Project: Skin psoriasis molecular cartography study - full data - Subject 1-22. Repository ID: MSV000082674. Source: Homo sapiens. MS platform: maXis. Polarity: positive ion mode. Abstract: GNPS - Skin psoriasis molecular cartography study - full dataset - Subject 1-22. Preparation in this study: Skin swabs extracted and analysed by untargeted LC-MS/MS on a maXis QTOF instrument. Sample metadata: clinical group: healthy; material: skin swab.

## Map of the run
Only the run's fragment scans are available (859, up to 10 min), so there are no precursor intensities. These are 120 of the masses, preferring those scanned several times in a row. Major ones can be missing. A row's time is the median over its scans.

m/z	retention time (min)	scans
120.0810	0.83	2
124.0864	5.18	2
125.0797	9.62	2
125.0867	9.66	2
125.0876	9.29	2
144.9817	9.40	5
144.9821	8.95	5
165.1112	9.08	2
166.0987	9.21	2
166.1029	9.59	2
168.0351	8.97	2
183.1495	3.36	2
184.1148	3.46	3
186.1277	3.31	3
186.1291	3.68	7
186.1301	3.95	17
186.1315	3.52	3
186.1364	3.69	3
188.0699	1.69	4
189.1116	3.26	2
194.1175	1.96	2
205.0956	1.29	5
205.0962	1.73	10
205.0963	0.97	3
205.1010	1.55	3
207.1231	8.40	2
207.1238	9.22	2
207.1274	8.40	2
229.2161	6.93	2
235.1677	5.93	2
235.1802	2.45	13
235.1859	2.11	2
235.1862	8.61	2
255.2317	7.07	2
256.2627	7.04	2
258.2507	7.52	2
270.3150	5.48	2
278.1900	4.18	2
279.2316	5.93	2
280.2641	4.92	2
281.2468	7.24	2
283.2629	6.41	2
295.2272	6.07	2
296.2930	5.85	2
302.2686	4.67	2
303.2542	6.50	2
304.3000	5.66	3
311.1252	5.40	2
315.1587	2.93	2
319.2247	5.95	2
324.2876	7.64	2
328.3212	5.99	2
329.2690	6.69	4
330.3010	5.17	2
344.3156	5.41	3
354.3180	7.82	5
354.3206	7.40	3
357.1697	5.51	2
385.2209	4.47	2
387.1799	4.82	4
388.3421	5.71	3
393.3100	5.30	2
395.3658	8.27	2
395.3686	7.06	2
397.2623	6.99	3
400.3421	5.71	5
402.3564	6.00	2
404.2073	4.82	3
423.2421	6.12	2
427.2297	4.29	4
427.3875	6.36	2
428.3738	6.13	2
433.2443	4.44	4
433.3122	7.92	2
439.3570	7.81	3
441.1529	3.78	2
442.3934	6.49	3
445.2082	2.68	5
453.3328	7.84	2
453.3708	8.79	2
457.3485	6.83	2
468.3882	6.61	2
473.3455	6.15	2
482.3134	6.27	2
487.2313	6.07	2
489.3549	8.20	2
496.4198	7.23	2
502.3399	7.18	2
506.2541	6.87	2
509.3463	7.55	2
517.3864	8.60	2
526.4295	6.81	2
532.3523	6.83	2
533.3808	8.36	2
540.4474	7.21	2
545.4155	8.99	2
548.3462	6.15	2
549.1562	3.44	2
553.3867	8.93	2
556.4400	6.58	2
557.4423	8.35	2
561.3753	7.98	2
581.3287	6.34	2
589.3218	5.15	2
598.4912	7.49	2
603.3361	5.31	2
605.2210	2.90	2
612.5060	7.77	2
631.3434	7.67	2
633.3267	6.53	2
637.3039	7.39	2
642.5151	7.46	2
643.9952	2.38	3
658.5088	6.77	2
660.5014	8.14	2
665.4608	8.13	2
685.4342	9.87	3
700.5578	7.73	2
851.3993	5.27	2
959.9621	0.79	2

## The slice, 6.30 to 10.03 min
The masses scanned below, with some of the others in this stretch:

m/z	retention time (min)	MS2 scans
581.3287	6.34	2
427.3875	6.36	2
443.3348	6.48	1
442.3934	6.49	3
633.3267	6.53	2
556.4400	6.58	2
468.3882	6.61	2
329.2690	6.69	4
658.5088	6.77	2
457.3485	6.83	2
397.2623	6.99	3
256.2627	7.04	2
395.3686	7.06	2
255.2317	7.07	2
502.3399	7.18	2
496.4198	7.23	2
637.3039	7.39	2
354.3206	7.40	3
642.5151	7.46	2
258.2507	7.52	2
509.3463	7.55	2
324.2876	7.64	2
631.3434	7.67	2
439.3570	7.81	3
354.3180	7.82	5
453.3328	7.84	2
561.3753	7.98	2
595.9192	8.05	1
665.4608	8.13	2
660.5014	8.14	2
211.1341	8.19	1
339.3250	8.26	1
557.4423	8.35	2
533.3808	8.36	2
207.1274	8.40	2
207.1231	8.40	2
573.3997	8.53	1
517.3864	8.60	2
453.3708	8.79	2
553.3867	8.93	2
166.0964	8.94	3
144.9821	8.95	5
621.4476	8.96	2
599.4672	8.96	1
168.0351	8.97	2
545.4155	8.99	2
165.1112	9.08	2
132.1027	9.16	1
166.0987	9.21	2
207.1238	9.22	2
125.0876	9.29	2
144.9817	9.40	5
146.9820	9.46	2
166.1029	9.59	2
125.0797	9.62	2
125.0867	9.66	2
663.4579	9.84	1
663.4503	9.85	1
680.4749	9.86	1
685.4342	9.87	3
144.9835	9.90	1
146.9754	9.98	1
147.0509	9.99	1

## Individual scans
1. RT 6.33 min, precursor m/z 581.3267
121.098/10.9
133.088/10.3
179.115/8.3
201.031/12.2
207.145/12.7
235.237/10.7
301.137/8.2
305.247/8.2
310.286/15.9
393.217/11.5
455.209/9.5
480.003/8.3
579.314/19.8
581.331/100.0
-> Ion formula probably C29H50NaO10+. Another ion of the same compound would help confirm this.

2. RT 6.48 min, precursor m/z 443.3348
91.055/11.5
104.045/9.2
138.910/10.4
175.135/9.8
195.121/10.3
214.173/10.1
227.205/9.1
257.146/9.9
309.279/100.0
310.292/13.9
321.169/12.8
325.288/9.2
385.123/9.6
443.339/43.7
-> By mass alone: 91.055 C7H7+. No confident formula. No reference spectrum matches.

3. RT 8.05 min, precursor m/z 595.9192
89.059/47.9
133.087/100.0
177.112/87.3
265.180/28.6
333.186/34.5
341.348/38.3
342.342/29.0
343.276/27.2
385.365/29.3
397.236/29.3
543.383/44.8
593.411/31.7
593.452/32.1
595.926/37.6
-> By mass alone: 89.059 C4H9O2+. No confident formula. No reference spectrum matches.

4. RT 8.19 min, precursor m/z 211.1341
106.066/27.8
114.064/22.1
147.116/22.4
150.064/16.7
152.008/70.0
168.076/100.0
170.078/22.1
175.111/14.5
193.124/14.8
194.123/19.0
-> Ion formula probably C12H19O3+. This scan alone may not settle the call. Some main peaks are unassigned, so the spectrum may be mixed.

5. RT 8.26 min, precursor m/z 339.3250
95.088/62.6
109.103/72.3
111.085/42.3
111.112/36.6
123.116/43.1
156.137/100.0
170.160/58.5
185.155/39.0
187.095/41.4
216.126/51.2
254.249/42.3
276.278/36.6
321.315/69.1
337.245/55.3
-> Likely formula C22H42O2 ([M+H]+, ion C22H43O2+).

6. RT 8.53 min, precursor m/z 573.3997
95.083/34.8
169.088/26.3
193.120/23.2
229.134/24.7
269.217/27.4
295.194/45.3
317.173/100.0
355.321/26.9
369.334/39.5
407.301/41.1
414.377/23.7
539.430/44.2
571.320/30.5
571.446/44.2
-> No confident formula. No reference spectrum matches.

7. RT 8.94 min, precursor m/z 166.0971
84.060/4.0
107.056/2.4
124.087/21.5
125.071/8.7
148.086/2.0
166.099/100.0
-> Ion formula C8H12N3O+; adduct and structure open. Estimated probability 0.94.
Assigned peaks: 166.099: C8H12N3O+ precursor | 148.086: C8H10N3+ (loss of H2O) | 125.071: C6H9N2O+ (loss of C2H3N) | 124.087: C6H10N3+ (loss of C2H2O)

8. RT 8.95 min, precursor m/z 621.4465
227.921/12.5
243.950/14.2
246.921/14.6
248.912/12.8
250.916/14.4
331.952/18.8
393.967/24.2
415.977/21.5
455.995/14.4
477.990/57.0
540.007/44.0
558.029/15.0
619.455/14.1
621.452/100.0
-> Ion formula probably C38H62NaO5+. Another ion of the same compound would help confirm this. Some main peaks are unassigned, so the spectrum may be mixed.

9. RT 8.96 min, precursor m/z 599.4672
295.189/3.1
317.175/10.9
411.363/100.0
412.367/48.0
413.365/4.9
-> Likely formula C38H62O5 ([M+H]+, ion C38H63O5+). Estimated probability 0.72.
Ranked candidates for C38H62O5 [M+H]+: CCC(CCC(C)C1CCC2C3C(=O)C=C4CC(OC(=O)CCCCCCCC(=O)O)CCC4(C)C3CCC12C)C(C)C (in silico) (15%) | other (85%)
Assigned peaks: 413.365: C25H49O4+ (loss of C13H14O) | 411.363: C29H47O+ (loss of C9H16O4) | 317.175: C19H25O4+

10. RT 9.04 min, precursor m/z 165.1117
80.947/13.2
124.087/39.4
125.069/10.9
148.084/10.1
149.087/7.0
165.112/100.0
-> Ion formula probably C6H14N4Na+. This scan alone may not settle the call. Estimated probability 0.71.
Assigned peaks: 165.112: C6H14N4Na+ precursor | 148.084: C6H11N3Na+ (loss of NH3) | 124.087: C6H10N3+

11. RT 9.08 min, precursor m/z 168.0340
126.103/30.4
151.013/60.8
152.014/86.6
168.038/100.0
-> Ion formula probably C5H6N5S+. This scan alone may not settle the call.

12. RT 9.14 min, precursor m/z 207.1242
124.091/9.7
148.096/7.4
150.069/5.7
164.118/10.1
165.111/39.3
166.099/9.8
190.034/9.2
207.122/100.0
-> Ion formula C10H15N4O+; adduct and structure open. This scan alone may not settle the call.

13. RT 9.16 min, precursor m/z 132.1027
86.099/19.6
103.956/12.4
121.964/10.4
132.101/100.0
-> Ion formula probably C6H14NO2+.

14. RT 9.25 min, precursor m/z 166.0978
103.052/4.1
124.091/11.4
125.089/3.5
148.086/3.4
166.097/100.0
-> Ion formula probably C8H12N3O+. This scan alone may not settle the call.

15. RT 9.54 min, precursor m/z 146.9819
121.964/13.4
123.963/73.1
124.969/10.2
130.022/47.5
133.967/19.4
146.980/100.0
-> Reads as inorganic or metal-containing ion. This scan alone may not settle the call. Estimated probability 0.57.

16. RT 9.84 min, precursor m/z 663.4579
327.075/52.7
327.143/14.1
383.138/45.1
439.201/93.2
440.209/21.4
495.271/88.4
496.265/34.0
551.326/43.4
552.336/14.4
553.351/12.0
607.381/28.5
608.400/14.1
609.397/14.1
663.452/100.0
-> Likely Tris(2,4-di-tert-butylphenyl)phosphate, CC(C)(C)c1ccc(OP(=O)(Oc2ccc(C(C)(C)C)cc2C(C)(C)C)Oc2ccc(C(C)(C)C)cc2C(C)(C)C)c(C(C)(C)C)c1 (C42H63O4P, [M+H]+).

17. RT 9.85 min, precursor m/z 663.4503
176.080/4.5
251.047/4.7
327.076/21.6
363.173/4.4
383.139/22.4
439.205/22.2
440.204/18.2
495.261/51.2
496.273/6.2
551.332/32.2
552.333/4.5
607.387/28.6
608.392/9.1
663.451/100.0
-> Likely Tris(2,4-di-tert-butylphenyl)phosphate, CC(C)(C)c1ccc(OP(=O)(Oc2ccc(C(C)(C)C)cc2C(C)(C)C)Oc2ccc(C(C)(C)C)cc2C(C)(C)C)c(C(C)(C)C)c1 (C42H63O4P, [M+H]+). Estimated probability 0.86. Likely class: Organic phosphoric acids and derivatives.
Ranked candidates for C42H63O4P [M+H]+: Tris(2,4-di-tert-butylphenyl)phosphate, CC(C)(C)c1ccc(OP(=O)(Oc2ccc(C(C)(C)C)cc2C(C)(C)C)Oc2ccc(C(C)(C)C)cc2C(C)(C)C)c(C(C)(C)C)c1 (86%) | other (14%)
Assigned peaks: 663.451: C42H64O4P+ precursor | 607.387: C38H56O4P+ (loss of C4H8) | 551.332: C34H48O4P+ (loss of C8H16) | 496.273: C30H41O4P+• | 439.205: C26H32O4P+ | 383.139: C22H24O4P+ | 327.076: C18H16O4P+

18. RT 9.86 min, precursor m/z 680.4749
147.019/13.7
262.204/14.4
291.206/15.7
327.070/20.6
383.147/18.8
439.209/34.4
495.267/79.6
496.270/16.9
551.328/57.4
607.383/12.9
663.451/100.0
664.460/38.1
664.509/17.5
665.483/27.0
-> Comes out with scan 17, and together they fit one molecule, C42H63O4P, as [M+H]+ there and [M+NH4]+ here. Likely Tris(2,4-di-tert-butylphenyl)phosphate, CC(C)(C)c1ccc(OP(=O)(Oc2ccc(C(C)(C)C)cc2C(C)(C)C)Oc2ccc(C(C)(C)C)cc2C(C)(C)C)c(C(C)(C)C)c1 (C42H63O4P, [M+NH4]+). This scan alone may not settle the call. Estimated probability 0.72.
Ranked candidates for C42H63O4P [M+NH4]+: Tris(2,4-di-tert-butylphenyl)phosphate, CC(C)(C)c1ccc(OP(=O)(Oc2ccc(C(C)(C)C)cc2C(C)(C)C)Oc2ccc(C(C)(C)C)cc2C(C)(C)C)c(C(C)(C)C)c1 (72%) | other (28%)
Assigned peaks: 664.460: C42H65O4P+• | 663.451: C42H64O4P+ (loss of NH3) | 551.328: C34H48O4P+ (loss of C8H19N) | 495.267: C30H40O4P+ (loss of C12H27N)

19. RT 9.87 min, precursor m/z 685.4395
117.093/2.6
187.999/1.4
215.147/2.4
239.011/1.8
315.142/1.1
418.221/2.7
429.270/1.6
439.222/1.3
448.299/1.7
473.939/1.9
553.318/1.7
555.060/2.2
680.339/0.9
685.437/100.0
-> Elutes with scan 17, and together they fit one molecule, C42H63O4P, as [M+H]+ there and [M+Na]+ here. So this ion is probably C42H63NaO4P+.

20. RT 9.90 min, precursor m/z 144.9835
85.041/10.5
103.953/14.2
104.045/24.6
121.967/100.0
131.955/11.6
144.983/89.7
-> Ion formula probably C5H2N2NaS+. This scan alone may not settle the call. Some main peaks are unassigned, so the spectrum may be mixed.

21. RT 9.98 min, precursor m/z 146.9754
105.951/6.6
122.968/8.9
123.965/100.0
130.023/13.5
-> Reads as inorganic or metal-containing ion. Estimated probability 0.80.

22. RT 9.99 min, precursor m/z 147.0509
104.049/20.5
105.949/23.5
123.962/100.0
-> Ion formula probably C3H7N4O3+.

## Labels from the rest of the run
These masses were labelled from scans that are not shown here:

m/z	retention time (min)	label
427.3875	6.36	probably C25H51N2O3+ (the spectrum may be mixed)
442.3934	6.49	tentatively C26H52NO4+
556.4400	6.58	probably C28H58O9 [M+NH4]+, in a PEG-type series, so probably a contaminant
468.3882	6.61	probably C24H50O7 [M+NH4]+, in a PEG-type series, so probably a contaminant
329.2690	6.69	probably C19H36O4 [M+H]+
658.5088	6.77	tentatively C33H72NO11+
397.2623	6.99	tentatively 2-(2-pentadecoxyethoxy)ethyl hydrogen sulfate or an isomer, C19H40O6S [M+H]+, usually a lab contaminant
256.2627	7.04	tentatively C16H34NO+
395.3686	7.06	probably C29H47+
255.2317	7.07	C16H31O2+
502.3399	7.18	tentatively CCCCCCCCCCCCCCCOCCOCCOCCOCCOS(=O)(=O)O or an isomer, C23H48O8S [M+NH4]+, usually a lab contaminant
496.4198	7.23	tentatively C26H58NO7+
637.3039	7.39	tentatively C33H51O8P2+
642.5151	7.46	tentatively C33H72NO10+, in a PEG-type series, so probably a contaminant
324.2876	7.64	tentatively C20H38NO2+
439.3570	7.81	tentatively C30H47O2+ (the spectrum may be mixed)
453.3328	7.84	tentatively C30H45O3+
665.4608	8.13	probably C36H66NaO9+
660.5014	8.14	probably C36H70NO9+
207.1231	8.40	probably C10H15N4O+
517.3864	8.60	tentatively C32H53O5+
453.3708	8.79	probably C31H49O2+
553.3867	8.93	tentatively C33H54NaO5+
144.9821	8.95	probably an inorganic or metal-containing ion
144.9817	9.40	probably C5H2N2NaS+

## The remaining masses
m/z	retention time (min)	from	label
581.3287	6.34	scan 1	tentatively C29H50NaO10+
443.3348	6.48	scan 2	no label
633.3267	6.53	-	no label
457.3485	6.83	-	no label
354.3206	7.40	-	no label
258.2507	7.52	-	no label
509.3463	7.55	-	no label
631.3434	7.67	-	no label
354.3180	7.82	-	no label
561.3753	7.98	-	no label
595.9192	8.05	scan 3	no label
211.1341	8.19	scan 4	tentatively C12H19O3+ (the spectrum may be mixed)
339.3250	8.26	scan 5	probably C22H42O2 [M+H]+
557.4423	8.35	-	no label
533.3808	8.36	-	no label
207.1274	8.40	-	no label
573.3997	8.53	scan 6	no label
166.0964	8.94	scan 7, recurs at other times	C8H12N3O+ (perhaps background, or a peak's tail)
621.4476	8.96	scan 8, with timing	probably [M+Na]+ of the molecule that gives 599.4672 (C38H62O5)
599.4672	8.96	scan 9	probably C38H62O5 [M+H]+
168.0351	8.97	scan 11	tentatively C5H6N5S+
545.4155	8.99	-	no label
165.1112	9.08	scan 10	tentatively C6H14N4Na+
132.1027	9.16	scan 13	tentatively C6H14NO2+
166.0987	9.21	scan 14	tentatively C8H12N3O+
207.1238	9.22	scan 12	probably C10H15N4O+
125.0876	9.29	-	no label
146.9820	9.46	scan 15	probably an inorganic or metal-containing ion
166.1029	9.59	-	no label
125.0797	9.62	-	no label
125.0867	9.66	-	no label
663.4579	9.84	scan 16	likely Tris(2,4-di-tert-butylphenyl)phosphate, C42H63O4P [M+H]+, usually a lab contaminant
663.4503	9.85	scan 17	likely Tris(2,4-di-tert-butylphenyl)phosphate, C42H63O4P [M+H]+, usually a lab contaminant
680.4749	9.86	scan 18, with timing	probably [M+NH4]+ of the molecule that gives 663.4503 (likely Tris(2,4-di-tert-butylphenyl)phosphate), usually a lab contaminant
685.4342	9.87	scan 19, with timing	probably [M+Na]+ of the molecule that gives 663.4503 (likely Tris(2,4-di-tert-butylphenyl)phosphate), usually a lab contaminant
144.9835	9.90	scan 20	tentatively C5H2N2NaS+ (the spectrum may be mixed)
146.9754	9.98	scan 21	probably an inorganic or metal-containing ion
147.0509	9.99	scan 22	tentatively C3H7N4O3+

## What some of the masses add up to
- At 8.96 min, 2 masses probably come from one molecule, C38H62O5: 599.4672 [M+H]+ and 621.4476 [M+Na]+.
- At 9.85 min, 3 masses probably come from one molecule, likely Tris(2,4-di-tert-butylphenyl)phosphate (C42H63O4P), usually a lab contaminant: 663.4503 [M+H]+, 685.4342 [M+Na]+ and 680.4749 [M+NH4]+.